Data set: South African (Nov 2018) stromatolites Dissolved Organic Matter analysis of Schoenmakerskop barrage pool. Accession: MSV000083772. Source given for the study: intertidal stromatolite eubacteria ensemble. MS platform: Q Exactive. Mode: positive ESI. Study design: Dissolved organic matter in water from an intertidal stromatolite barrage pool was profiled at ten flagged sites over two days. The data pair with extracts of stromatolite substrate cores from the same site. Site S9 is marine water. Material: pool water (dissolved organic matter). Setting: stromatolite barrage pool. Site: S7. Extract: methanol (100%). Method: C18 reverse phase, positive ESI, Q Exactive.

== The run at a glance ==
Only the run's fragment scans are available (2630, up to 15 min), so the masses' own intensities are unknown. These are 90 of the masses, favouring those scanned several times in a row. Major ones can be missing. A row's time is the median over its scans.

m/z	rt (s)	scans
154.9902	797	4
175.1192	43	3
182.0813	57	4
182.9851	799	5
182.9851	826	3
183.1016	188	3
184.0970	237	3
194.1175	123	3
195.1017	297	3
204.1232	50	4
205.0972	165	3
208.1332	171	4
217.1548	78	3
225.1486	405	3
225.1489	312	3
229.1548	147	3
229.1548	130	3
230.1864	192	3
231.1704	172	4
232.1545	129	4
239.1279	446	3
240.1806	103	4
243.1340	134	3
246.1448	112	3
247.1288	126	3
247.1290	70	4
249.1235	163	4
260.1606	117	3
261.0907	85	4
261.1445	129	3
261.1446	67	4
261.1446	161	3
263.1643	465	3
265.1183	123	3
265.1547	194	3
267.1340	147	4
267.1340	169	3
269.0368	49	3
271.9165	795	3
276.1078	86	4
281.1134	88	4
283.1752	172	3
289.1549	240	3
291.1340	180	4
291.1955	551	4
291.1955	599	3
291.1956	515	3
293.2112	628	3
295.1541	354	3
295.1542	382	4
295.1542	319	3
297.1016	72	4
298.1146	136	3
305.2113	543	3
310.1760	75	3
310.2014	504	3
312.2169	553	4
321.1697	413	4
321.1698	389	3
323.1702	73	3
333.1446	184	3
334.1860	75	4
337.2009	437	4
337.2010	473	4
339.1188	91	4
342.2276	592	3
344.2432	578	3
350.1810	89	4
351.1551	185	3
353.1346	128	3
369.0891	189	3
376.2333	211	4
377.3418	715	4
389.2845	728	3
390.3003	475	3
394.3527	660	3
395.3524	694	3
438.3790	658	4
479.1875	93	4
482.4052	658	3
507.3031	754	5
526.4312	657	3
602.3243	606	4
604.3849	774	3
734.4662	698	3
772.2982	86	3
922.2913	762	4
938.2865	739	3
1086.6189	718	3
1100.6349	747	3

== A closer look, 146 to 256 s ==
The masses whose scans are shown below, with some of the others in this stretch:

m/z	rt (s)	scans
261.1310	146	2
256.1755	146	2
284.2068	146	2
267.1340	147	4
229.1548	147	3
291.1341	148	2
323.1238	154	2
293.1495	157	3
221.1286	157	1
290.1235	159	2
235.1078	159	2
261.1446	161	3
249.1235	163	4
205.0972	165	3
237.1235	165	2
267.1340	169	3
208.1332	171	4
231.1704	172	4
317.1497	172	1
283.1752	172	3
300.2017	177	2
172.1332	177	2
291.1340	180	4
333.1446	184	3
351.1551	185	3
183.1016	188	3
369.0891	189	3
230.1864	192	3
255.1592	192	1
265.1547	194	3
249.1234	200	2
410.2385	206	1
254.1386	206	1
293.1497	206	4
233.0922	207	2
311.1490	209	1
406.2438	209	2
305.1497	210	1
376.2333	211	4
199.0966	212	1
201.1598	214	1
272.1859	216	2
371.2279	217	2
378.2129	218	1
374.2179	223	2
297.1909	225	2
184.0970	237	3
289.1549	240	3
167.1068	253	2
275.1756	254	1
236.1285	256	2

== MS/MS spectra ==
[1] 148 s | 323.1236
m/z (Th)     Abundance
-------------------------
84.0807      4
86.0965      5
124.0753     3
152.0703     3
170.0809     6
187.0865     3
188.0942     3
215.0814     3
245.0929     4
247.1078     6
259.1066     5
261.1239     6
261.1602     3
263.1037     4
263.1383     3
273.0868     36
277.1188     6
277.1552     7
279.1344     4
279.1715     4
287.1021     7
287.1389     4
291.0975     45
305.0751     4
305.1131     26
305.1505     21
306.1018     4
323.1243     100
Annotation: The ion is C15H19N2O6+. Confidence 0.99.
Annotated peaks: m/z 323.1243 C15H19N2O6+ (precursor); m/z 305.1131 C15H17N2O5+ (loss of H2O); m/z 291.0975 C14H15N2O5+ (loss of CH4O); m/z 287.1021 C15H15N2O4+ (loss of 2 H2O); m/z 279.1344 C14H19N2O4+ (loss of CO2); m/z 277.1188 C14H17N2O4+ (loss of CH2O2); m/z 273.0868 C14H13N2O4+; m/z 261.1239 C14H17N2O3+ (loss of CH2O3); m/z 259.1066 C14H15N2O3+ (loss of CH2O2 + H2O); m/z 247.1078 C13H15N2O3+ (loss of C2H4O3); m/z 245.0929 C13H13N2O3+ (loss of C2H6O3); m/z 215.0814 C12H11N2O2+ (loss of C3H8O4); m/z 187.0865 C11H11N2O+ (loss of C4H8O5); m/z 170.0809 C8H12NO3+ (loss of C7H7NO3); m/z 152.0703 C8H10NO2+ (loss of C7H9NO4); m/z 124.0753 C7H10NO+ (loss of C8H9NO5); m/z 86.0965 C5H12N+; m/z 84.0807 C5H10N+

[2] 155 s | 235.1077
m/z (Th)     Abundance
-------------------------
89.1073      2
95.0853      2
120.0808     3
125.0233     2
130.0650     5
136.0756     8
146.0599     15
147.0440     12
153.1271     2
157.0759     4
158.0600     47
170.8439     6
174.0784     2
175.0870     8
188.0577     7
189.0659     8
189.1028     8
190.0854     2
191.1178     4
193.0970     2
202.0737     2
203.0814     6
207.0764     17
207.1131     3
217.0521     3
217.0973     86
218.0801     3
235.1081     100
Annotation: The ion is C12H15N2O3+. Confidence 1.00.
Annotated peaks: m/z 235.1081 C12H15N2O3+ (precursor); m/z 217.0973 C12H13N2O2+ (loss of H2O); m/z 207.0764 C10H11N2O3+ (loss of C2H4); m/z 203.0814 C11H11N2O2+ (loss of CH4O); m/z 191.1178 C11H15N2O+ (loss of CO2); m/z 189.1028 C11H13N2O+ (loss of CH2O2); m/z 189.0659 C10H9N2O2+ (loss of C2H6O); m/z 175.0870 C10H11N2O+ (loss of C2H4O2); m/z 158.0600 C10H8NO+ (loss of C2H7NO2); m/z 157.0759 C10H9N2+ (loss of C2H6O3); m/z 147.0440 C9H7O2+ (loss of C3H8N2O); m/z 146.0599 C9H8NO+ (loss of C3H7NO2); m/z 136.0756 C8H10NO+ (loss of C4H5NO2); m/z 130.0650 C9H8N+ (loss of C3H7NO3)

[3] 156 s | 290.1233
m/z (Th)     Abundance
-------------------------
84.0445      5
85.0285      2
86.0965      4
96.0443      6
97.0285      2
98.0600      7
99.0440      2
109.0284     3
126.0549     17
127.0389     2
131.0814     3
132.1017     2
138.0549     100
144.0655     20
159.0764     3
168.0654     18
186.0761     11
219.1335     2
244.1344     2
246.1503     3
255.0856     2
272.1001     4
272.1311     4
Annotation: The ion is C12H20NO7+. Confidence 1.00. Likely class: Organooxygen compounds.
Annotated peaks: m/z 186.0761 C8H12NO4+ (loss of C4H8O3); m/z 168.0654 C8H10NO3+ (loss of C4H10O4); m/z 144.0655 C6H10NO3+ (loss of C6H10O4); m/z 138.0549 C7H8NO2+ (loss of C5H12O5); m/z 126.0549 C6H8NO2+ (loss of C6H12O5); m/z 98.0600 C5H8NO+ (loss of C7H12O6); m/z 96.0443 C5H6NO+ (loss of C7H14O6); m/z 84.0445 C4H6NO+
Candidates for C12H19NO7 [M+H]+, with the chance of each: C=C(C)C(=O)OC1OC(CO)C(O)C(O)C1NC(C)=O 13%; CC(=O)N(C(=O)C1CC1)C1C(O)OC(CO)C(O)C1O (in silico) 4%; C=C(C)C(=O)OCC1OC(O)C(NC(C)=O)C(O)C1O 3%; not listed 80%

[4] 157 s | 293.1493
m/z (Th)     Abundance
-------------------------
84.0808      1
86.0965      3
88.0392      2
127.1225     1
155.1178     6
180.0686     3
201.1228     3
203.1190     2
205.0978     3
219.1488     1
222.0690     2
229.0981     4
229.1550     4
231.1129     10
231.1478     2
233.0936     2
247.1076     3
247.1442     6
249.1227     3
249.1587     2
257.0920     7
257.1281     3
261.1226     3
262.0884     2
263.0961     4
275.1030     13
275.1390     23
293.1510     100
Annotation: The ion is C15H21N2O4+. Confidence 0.99.
Annotated peaks: m/z 293.1510 C15H21N2O4+ (precursor); m/z 275.1390 C15H19N2O3+ (loss of H2O); m/z 261.1226 C14H17N2O3+ (loss of CH4O); m/z 257.1281 C15H17N2O2+ (loss of 2 H2O); m/z 249.1587 C14H21N2O2+ (loss of CO2); m/z 249.1227 C13H17N2O3+ (loss of C2H4O); m/z 247.1442 C14H19N2O2+ (loss of CH2O2); m/z 247.1076 C13H15N2O3+ (loss of C2H6O); m/z 231.1129 C13H15N2O2+ (loss of C2H6O2); m/z 219.1488 C13H19N2O+ (loss of C2H2O3); m/z 205.0978 C11H13N2O2+ (loss of C4H8O2); m/z 201.1228 C9H17N2O3+ (loss of C6H4O); m/z 180.0686 C12H8N2+•; m/z 155.1178 C8H15N2O+ (loss of C7H6O3); m/z 127.1225 C7H15N2+ (loss of C8H6O4); m/z 88.0392 C3H6NO2+; m/z 86.0965 C5H12N+; m/z 84.0808 C5H10N+

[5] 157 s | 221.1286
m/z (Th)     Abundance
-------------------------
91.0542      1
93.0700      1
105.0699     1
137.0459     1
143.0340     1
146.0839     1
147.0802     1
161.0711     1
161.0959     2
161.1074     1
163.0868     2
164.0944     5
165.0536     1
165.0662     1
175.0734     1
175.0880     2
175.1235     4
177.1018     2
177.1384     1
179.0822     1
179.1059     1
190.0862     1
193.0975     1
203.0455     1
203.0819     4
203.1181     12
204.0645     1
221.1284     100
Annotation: The ion is C12H17N2O2+. Confidence 0.99.
Annotated peaks: m/z 221.1284 C12H17N2O2+ (precursor); m/z 203.1181 C12H15N2O+ (loss of H2O); m/z 193.0975 C10H13N2O2+ (loss of C2H4); m/z 190.0862 C11H12NO2+ (loss of CH5N); m/z 179.1059 C11H15O2+ (loss of CH2N2); m/z 179.0822 C9H11N2O2+ (loss of C3H6); m/z 177.1384 C11H17N2+ (loss of CO2); m/z 177.1018 C10H13N2O+ (loss of C2H4O); m/z 175.1235 C11H15N2+ (loss of CH2O2); m/z 165.0662 C8H9N2O2+ (loss of C4H8); m/z 164.0944 C9H12N2O+•; m/z 163.0868 C9H11N2O+ (loss of C3H6O); m/z 161.1074 C10H13N2+ (loss of C2H4O2); m/z 161.0959 C11H13O+ (loss of CH4N2O); m/z 161.0711 C9H9N2O+ (loss of C3H8O); m/z 147.0802 C10H11O+ (loss of C2H6N2O); m/z 105.0699 C8H9+ (loss of C4H8N2O2); m/z 93.0700 C7H9+ (loss of C5H8N2O2); m/z 91.0542 C7H7+ (loss of C5H10N2O2)

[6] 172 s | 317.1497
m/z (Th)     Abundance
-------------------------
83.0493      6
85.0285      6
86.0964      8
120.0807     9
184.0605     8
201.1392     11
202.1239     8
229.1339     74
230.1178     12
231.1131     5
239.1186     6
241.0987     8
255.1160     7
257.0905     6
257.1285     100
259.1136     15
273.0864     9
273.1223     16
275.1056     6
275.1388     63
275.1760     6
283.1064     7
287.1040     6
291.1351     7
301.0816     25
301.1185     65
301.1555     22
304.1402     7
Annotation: Likely formula C17H20N2O4 ([M+H]+, ion C17H21N2O4+). Confidence 0.79.
Annotated peaks: m/z 301.1185 C16H17N2O4+ (loss of CH4); m/z 275.1388 C15H19N2O3+ (loss of C2H2O); m/z 273.1223 C15H17N2O3+ (loss of C2H4O); m/z 273.0864 C14H13N2O4+ (loss of C3H8); m/z 257.1285 C15H17N2O2+ (loss of C2H4O2); m/z 239.1186 C15H15N2O+ (loss of C2H6O3); m/z 231.1131 C13H15N2O2+ (loss of C4H6O2); m/z 230.1178 C14H16NO2+ (loss of C3H5NO2); m/z 229.1339 C14H17N2O+ (loss of C3H4O3); m/z 201.1392 C13H17N2+ (loss of C4H4O4); m/z 184.0605 C8H10NO4+ (loss of C9H11N); m/z 120.0807 C8H10N+ (loss of C9H11NO4); m/z 86.0964 C5H12N+; m/z 85.0285 C4H5O2+; m/z 83.0493 C5H7O+

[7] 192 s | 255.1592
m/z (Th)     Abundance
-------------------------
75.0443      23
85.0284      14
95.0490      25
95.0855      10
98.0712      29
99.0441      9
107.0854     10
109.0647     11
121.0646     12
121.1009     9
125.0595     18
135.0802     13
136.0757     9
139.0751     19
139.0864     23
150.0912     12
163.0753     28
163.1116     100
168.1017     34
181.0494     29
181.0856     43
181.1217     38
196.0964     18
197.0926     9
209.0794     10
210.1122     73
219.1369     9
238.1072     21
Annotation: Small ions: 163.1116 C11H15O+, 135.0802 C9H11O+, 125.0595 C7H9O2+, 121.0646 C8H9O+, 109.0647 C7H9O+, 107.0854 C8H11+, 99.0441 C5H7O2+, 98.0712 C4H8N3+, 95.0855 C7H11+, 95.0490 C6H7O+, 85.0284 C4H5O2+, 75.0443 C3H7O2+.

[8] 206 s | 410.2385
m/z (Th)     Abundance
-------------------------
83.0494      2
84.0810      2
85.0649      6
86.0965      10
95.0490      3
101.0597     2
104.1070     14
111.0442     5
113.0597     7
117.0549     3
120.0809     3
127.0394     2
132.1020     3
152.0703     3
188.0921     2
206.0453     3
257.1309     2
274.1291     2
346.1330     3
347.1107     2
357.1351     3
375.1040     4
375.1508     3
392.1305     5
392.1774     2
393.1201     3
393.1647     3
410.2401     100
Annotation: Ion formula probably C18H36NO9+. Another ion of the same compound would help confirm this. Confidence 0.54.
Annotated peaks: m/z 410.2401 C18H36NO9+ (precursor); m/z 206.0453 C10H8NO4+; m/z 188.0921 C8H14NO4+; m/z 152.0703 C8H10NO2+; m/z 132.1020 C6H14NO2+; m/z 127.0394 C6H7O3+; m/z 120.0809 C8H10N+; m/z 117.0549 C5H9O3+; m/z 113.0597 C6H9O2+; m/z 111.0442 C6H7O2+; m/z 104.1070 C5H14NO+; m/z 101.0597 C5H9O2+; m/z 95.0490 C6H7O+; m/z 86.0965 C5H12N+; m/z 85.0649 C5H9O+; m/z 84.0810 C5H10N+; m/z 83.0494 C5H7O+

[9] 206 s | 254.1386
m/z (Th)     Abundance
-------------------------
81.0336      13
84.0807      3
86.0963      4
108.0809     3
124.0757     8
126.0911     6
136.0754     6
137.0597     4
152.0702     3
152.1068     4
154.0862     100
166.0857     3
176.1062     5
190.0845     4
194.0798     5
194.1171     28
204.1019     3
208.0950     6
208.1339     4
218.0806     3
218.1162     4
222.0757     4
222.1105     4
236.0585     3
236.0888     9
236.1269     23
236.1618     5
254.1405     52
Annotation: Precursor loses H2O to 236.1269, C2H4O2 to 194.1171. Ranked ion formulas (unconfirmed): C13H20NO4+ 0.90. Top candidate: [M+H]+ of C13H19NO4. Under C13H20NO4+: fragments: 194.1171 C11H16NO2+, 176.1062 C11H14NO+, 154.0862 C8H12NO2+, 136.0754 C8H10NO+, 126.0911 C7H12NO+, 124.0757 C7H10NO+, 81.0336 C5H5O+.

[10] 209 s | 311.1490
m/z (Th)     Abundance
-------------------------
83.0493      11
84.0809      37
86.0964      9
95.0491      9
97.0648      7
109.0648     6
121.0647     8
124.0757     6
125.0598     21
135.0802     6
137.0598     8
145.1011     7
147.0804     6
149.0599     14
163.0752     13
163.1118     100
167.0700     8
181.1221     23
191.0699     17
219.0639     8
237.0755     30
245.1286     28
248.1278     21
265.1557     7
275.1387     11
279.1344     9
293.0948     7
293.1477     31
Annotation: Small ions: 163.1118 C11H15O+, 137.0598 C8H9O2+, 135.0802 C9H11O+, 125.0598 C7H9O2+, 124.0757 C7H10NO+, 121.0647 C8H9O+, 109.0648 C7H9O+, 97.0648 C6H9O+, 95.0491 C6H7O+, 86.0964 C5H12N+, 84.0809 C5H10N+, 83.0493 C5H7O+.

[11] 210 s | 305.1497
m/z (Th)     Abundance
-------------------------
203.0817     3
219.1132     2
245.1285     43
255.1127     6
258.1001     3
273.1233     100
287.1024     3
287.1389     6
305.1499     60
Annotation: Likely formula C16H20N2O4 ([M+H]+, ion C16H21N2O4+). Confidence 0.95.
Annotated peaks: m/z 305.1499 C16H21N2O4+ (precursor); m/z 287.1389 C16H19N2O3+ (loss of H2O); m/z 273.1233 C15H17N2O3+ (loss of CH4O); m/z 255.1127 C15H15N2O2+; m/z 245.1285 C14H17N2O2+ (loss of C2H4O2)
Candidates for C16H20N2O4 [M+H]+, with the chance of each: Tomaymycin, CC=C1CC2C(OC)Nc3cc(O)c(OC)cc3C(=O)N2C1 39%; not listed 61%

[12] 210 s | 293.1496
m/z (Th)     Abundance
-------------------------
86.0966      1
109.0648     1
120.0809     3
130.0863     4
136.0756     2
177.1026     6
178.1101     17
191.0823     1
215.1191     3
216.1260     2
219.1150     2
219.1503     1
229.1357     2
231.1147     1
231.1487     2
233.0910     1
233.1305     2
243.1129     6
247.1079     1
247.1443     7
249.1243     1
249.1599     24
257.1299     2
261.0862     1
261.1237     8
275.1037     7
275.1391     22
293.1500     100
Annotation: The ion is C15H21N2O4+. Confidence 0.99.
Annotated peaks: m/z 293.1500 C15H21N2O4+ (precursor); m/z 275.1391 C15H19N2O3+ (loss of H2O); m/z 261.1237 C14H17N2O3+ (loss of CH4O); m/z 249.1599 C14H21N2O2+ (loss of CO2); m/z 249.1243 C13H17N2O3+ (loss of C2H4O); m/z 247.1443 C14H19N2O2+ (loss of CH2O2); m/z 247.1079 C13H15N2O3+ (loss of C2H6O); m/z 243.1129 C14H15N2O2+; m/z 233.0910 C12H13N2O3+ (loss of C3H8O); m/z 231.1487 C14H19N2O+ (loss of CH2O3); m/z 191.0823 C10H11N2O2+ (loss of C5H10O2); m/z 178.1101 C10H14N2O+•; m/z 177.1026 C10H13N2O+ (loss of C5H8O3); m/z 136.0756 C8H10NO+ (loss of C7H11NO3); m/z 130.0863 C6H12NO2+ (loss of C9H9NO2); m/z 120.0809 C8H10N+ (loss of C7H11NO4); m/z 109.0648 C7H9O+ (loss of C8H12N2O3); m/z 86.0966 C5H12N+

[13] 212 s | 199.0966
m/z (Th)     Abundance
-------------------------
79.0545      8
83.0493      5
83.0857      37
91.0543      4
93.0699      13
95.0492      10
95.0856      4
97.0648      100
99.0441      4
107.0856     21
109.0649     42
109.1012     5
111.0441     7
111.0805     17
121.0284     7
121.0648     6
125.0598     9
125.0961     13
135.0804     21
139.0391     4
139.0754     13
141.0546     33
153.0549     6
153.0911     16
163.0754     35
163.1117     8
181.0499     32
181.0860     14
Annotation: Likely formula C10H14O4 ([M+H]+, ion C10H15O4+). Confidence 0.97.
Annotated peaks: m/z 181.0860 C10H13O3+ (loss of H2O); m/z 163.0754 C10H11O2+ (loss of 2 H2O); m/z 153.0911 C9H13O2+ (loss of CH2O2); m/z 153.0549 C8H9O3+ (loss of C2H6O); m/z 141.0546 C7H9O3+ (loss of C3H6O); m/z 139.0754 C8H11O2+ (loss of C2H4O2); m/z 139.0391 C7H7O3+ (loss of C3H8O); m/z 135.0804 C9H11O+ (loss of CH2O2 + H2O); m/z 125.0961 C8H13O+ (loss of C2H2O3); m/z 125.0598 C7H9O2+ (loss of C3H6O2); m/z 121.0648 C8H9O+ (loss of C2H6O3); m/z 121.0284 C7H5O2+; m/z 111.0805 C7H11O+ (loss of C3H4O3); m/z 111.0441 C6H7O2+ (loss of C4H8O2); m/z 109.1012 C8H13+ (loss of C2H2O4); m/z 109.0649 C7H9O+ (loss of C3H6O3); m/z 107.0856 C8H11+ (loss of C2H4O4); m/z 97.0648 C6H9O+ (loss of C4H6O3); m/z 95.0856 C7H11+ (loss of C3H4O4); m/z 95.0492 C6H7O+ (loss of C4H8O3); m/z 93.0699 C7H9+ (loss of C3H6O4); m/z 91.0543 C7H7+ (loss of C3H8O4); m/z 83.0857 C6H11+ (loss of C4H4O4); m/z 83.0493 C5H7O+ (loss of C5H8O3); m/z 79.0545 C6H7+ (loss of C4H8O4)

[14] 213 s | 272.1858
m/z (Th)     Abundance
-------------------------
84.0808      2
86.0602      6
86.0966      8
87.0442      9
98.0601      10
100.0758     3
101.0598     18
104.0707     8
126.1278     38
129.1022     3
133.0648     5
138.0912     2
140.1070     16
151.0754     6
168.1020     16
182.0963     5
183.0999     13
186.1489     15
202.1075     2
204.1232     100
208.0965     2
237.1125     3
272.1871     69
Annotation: Ion formula probably C14H26NO4+. Confidence 0.59.
Annotated peaks: m/z 272.1871 C14H26NO4+ (precursor); m/z 204.1232 C9H18NO4+ (loss of C5H8); m/z 186.1489 C10H20NO2+ (loss of C4H6O2); m/z 168.1020 C9H14NO2+ (loss of C5H12O2); m/z 140.1070 C8H14NO+ (loss of C6H12O3); m/z 133.0648 C9H9O+; m/z 126.1278 C8H16N+ (loss of C6H10O4); m/z 104.0707 C4H10NO2+ (loss of C10H16O2); m/z 101.0598 C5H9O2+ (loss of C9H17NO2); m/z 98.0601 C5H8NO+ (loss of C9H18O3); m/z 87.0442 C4H7O2+ (loss of C10H19NO2); m/z 86.0966 C5H12N+ (loss of C9H14O4); m/z 86.0602 C4H8NO+ (loss of C10H18O3)

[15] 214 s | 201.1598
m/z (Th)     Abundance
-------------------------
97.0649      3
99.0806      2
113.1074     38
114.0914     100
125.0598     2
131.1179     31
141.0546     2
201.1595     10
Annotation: Likely formula C10H20N2O2 ([M+H]+, ion C10H21N2O2+). Confidence 0.98.
Annotated peaks: m/z 201.1595 C10H21N2O2+ (precursor); m/z 131.1179 C6H15N2O+ (loss of C4H6O); m/z 114.0914 C6H12NO+ (loss of C4H9NO); m/z 113.1074 C6H13N2+ (loss of C4H8O2)

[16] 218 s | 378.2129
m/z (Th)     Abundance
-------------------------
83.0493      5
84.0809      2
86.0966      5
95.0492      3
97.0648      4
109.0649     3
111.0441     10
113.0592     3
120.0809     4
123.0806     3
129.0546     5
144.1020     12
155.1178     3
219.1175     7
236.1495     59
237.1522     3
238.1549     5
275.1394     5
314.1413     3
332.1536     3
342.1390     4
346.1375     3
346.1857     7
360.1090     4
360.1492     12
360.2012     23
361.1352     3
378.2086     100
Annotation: Precursor loses H2O to 360.2012, CH4O to 346.1857. Ranked ion formulas (unconfirmed): C17H32NO8+ 0.89. Top candidate: [M+H]+ of C17H31NO8. Under C17H32NO8+: assigned ions: 360.2012 C17H30NO7+, 346.1857 C16H28NO7+, 236.1495 C10H22NO5+, 144.1020 C7H14NO2+, 129.0546 C6H9O3+, 120.0809 C8H10N+, 113.0592 C6H9O2+, 111.0441 C6H7O2+, 109.0649 C7H9O+, 97.0648 C6H9O+, 95.0492 C6H7O+, 86.0966 C5H12N+, 84.0809 C5H10N+, 83.0493 C5H7O+.

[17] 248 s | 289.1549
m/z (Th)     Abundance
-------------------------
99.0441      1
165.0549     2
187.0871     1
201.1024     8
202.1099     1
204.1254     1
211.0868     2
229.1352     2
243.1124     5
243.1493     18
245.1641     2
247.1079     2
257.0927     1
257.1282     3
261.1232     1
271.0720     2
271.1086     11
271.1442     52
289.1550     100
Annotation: Ion formula probably C16H21N2O3+. Confidence 0.82.
Annotated peaks: m/z 289.1550 C16H21N2O3+ (precursor); m/z 271.1442 C16H19N2O2+ (loss of H2O); m/z 257.1282 C15H17N2O2+ (loss of CH4O); m/z 243.1493 C15H19N2O+ (loss of CH2O2); m/z 243.1124 C14H15N2O2+ (loss of C2H6O); m/z 201.1024 C12H13N2O+ (loss of C4H8O2)

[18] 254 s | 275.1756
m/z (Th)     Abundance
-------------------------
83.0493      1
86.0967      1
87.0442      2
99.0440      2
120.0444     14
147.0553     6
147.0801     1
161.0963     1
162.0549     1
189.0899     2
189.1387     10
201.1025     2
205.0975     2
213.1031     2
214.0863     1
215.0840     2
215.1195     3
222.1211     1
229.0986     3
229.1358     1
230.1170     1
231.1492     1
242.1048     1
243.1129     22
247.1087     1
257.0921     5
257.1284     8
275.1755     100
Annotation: Small ions: 147.0801 C10H11O+, 99.0440 C5H7O2+, 87.0442 C4H7O2+, 86.0967 C5H12N+, 83.0493 C5H7O+.

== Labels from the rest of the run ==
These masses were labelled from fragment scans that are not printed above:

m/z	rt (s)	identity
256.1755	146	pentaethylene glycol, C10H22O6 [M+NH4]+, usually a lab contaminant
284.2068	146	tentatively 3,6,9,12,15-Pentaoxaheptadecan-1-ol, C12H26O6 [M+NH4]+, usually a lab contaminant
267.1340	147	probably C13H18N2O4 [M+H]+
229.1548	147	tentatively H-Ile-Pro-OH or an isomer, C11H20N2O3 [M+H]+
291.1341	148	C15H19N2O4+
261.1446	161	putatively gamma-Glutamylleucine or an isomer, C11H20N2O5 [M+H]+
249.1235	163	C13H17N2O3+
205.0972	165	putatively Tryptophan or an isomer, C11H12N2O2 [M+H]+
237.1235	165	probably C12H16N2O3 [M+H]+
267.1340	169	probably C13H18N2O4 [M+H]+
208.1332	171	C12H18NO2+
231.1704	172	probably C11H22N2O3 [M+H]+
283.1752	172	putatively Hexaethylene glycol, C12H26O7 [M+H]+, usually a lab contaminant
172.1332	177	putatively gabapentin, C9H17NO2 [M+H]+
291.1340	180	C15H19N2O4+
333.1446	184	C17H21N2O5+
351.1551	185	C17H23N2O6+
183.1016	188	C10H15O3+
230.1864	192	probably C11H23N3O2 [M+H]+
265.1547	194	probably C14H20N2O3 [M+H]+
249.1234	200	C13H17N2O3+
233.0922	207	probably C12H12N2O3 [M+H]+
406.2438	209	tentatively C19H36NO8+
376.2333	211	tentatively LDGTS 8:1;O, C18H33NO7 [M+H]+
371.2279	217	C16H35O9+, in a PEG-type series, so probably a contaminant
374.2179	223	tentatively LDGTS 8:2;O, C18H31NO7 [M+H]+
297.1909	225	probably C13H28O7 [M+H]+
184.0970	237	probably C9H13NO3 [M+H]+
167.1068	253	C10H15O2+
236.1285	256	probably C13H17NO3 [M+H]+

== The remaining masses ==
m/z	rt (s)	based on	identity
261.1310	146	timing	probably [M+Na]+ of the molecule that gives 256.1755 (pentaethylene glycol), usually a lab contaminant
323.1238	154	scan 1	C15H19N2O6+
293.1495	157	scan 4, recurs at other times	C15H21N2O4+ (perhaps background, or a peak's tail)
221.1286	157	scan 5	C12H17N2O2+
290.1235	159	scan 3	C12H20NO7+
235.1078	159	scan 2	C12H15N2O3+
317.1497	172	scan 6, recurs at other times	probably C17H20N2O4 [M+H]+ (perhaps background, or a peak's tail)
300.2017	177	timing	probably [M+NH4]+ of the molecule that gives 283.1752 (putatively Hexaethylene glycol), usually a lab contaminant
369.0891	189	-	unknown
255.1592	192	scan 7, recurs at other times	unknown (perhaps background, or a peak's tail)
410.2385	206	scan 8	tentatively C18H36NO9+
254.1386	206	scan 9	unknown
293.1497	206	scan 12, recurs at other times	C15H21N2O4+ (perhaps background, or a peak's tail)
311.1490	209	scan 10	unknown
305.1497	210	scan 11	probably C16H20N2O4 [M+H]+
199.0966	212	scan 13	probably C10H14O4 [M+H]+
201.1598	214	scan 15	probably C10H20N2O2 [M+H]+
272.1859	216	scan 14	tentatively C14H26NO4+
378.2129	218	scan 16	unknown
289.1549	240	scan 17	tentatively C16H21N2O3+
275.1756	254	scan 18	unknown

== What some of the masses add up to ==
- At 146 s, 2 masses probably come from one molecule, pentaethylene glycol (C10H22O6), usually a lab contaminant: 256.1755 [M+NH4]+ and 261.1310 [M+Na]+.
- At 172 s, 2 masses probably come from one molecule, putatively Hexaethylene glycol (C12H26O7), usually a lab contaminant: 283.1752 [M+H]+ and 300.2017 [M+NH4]+.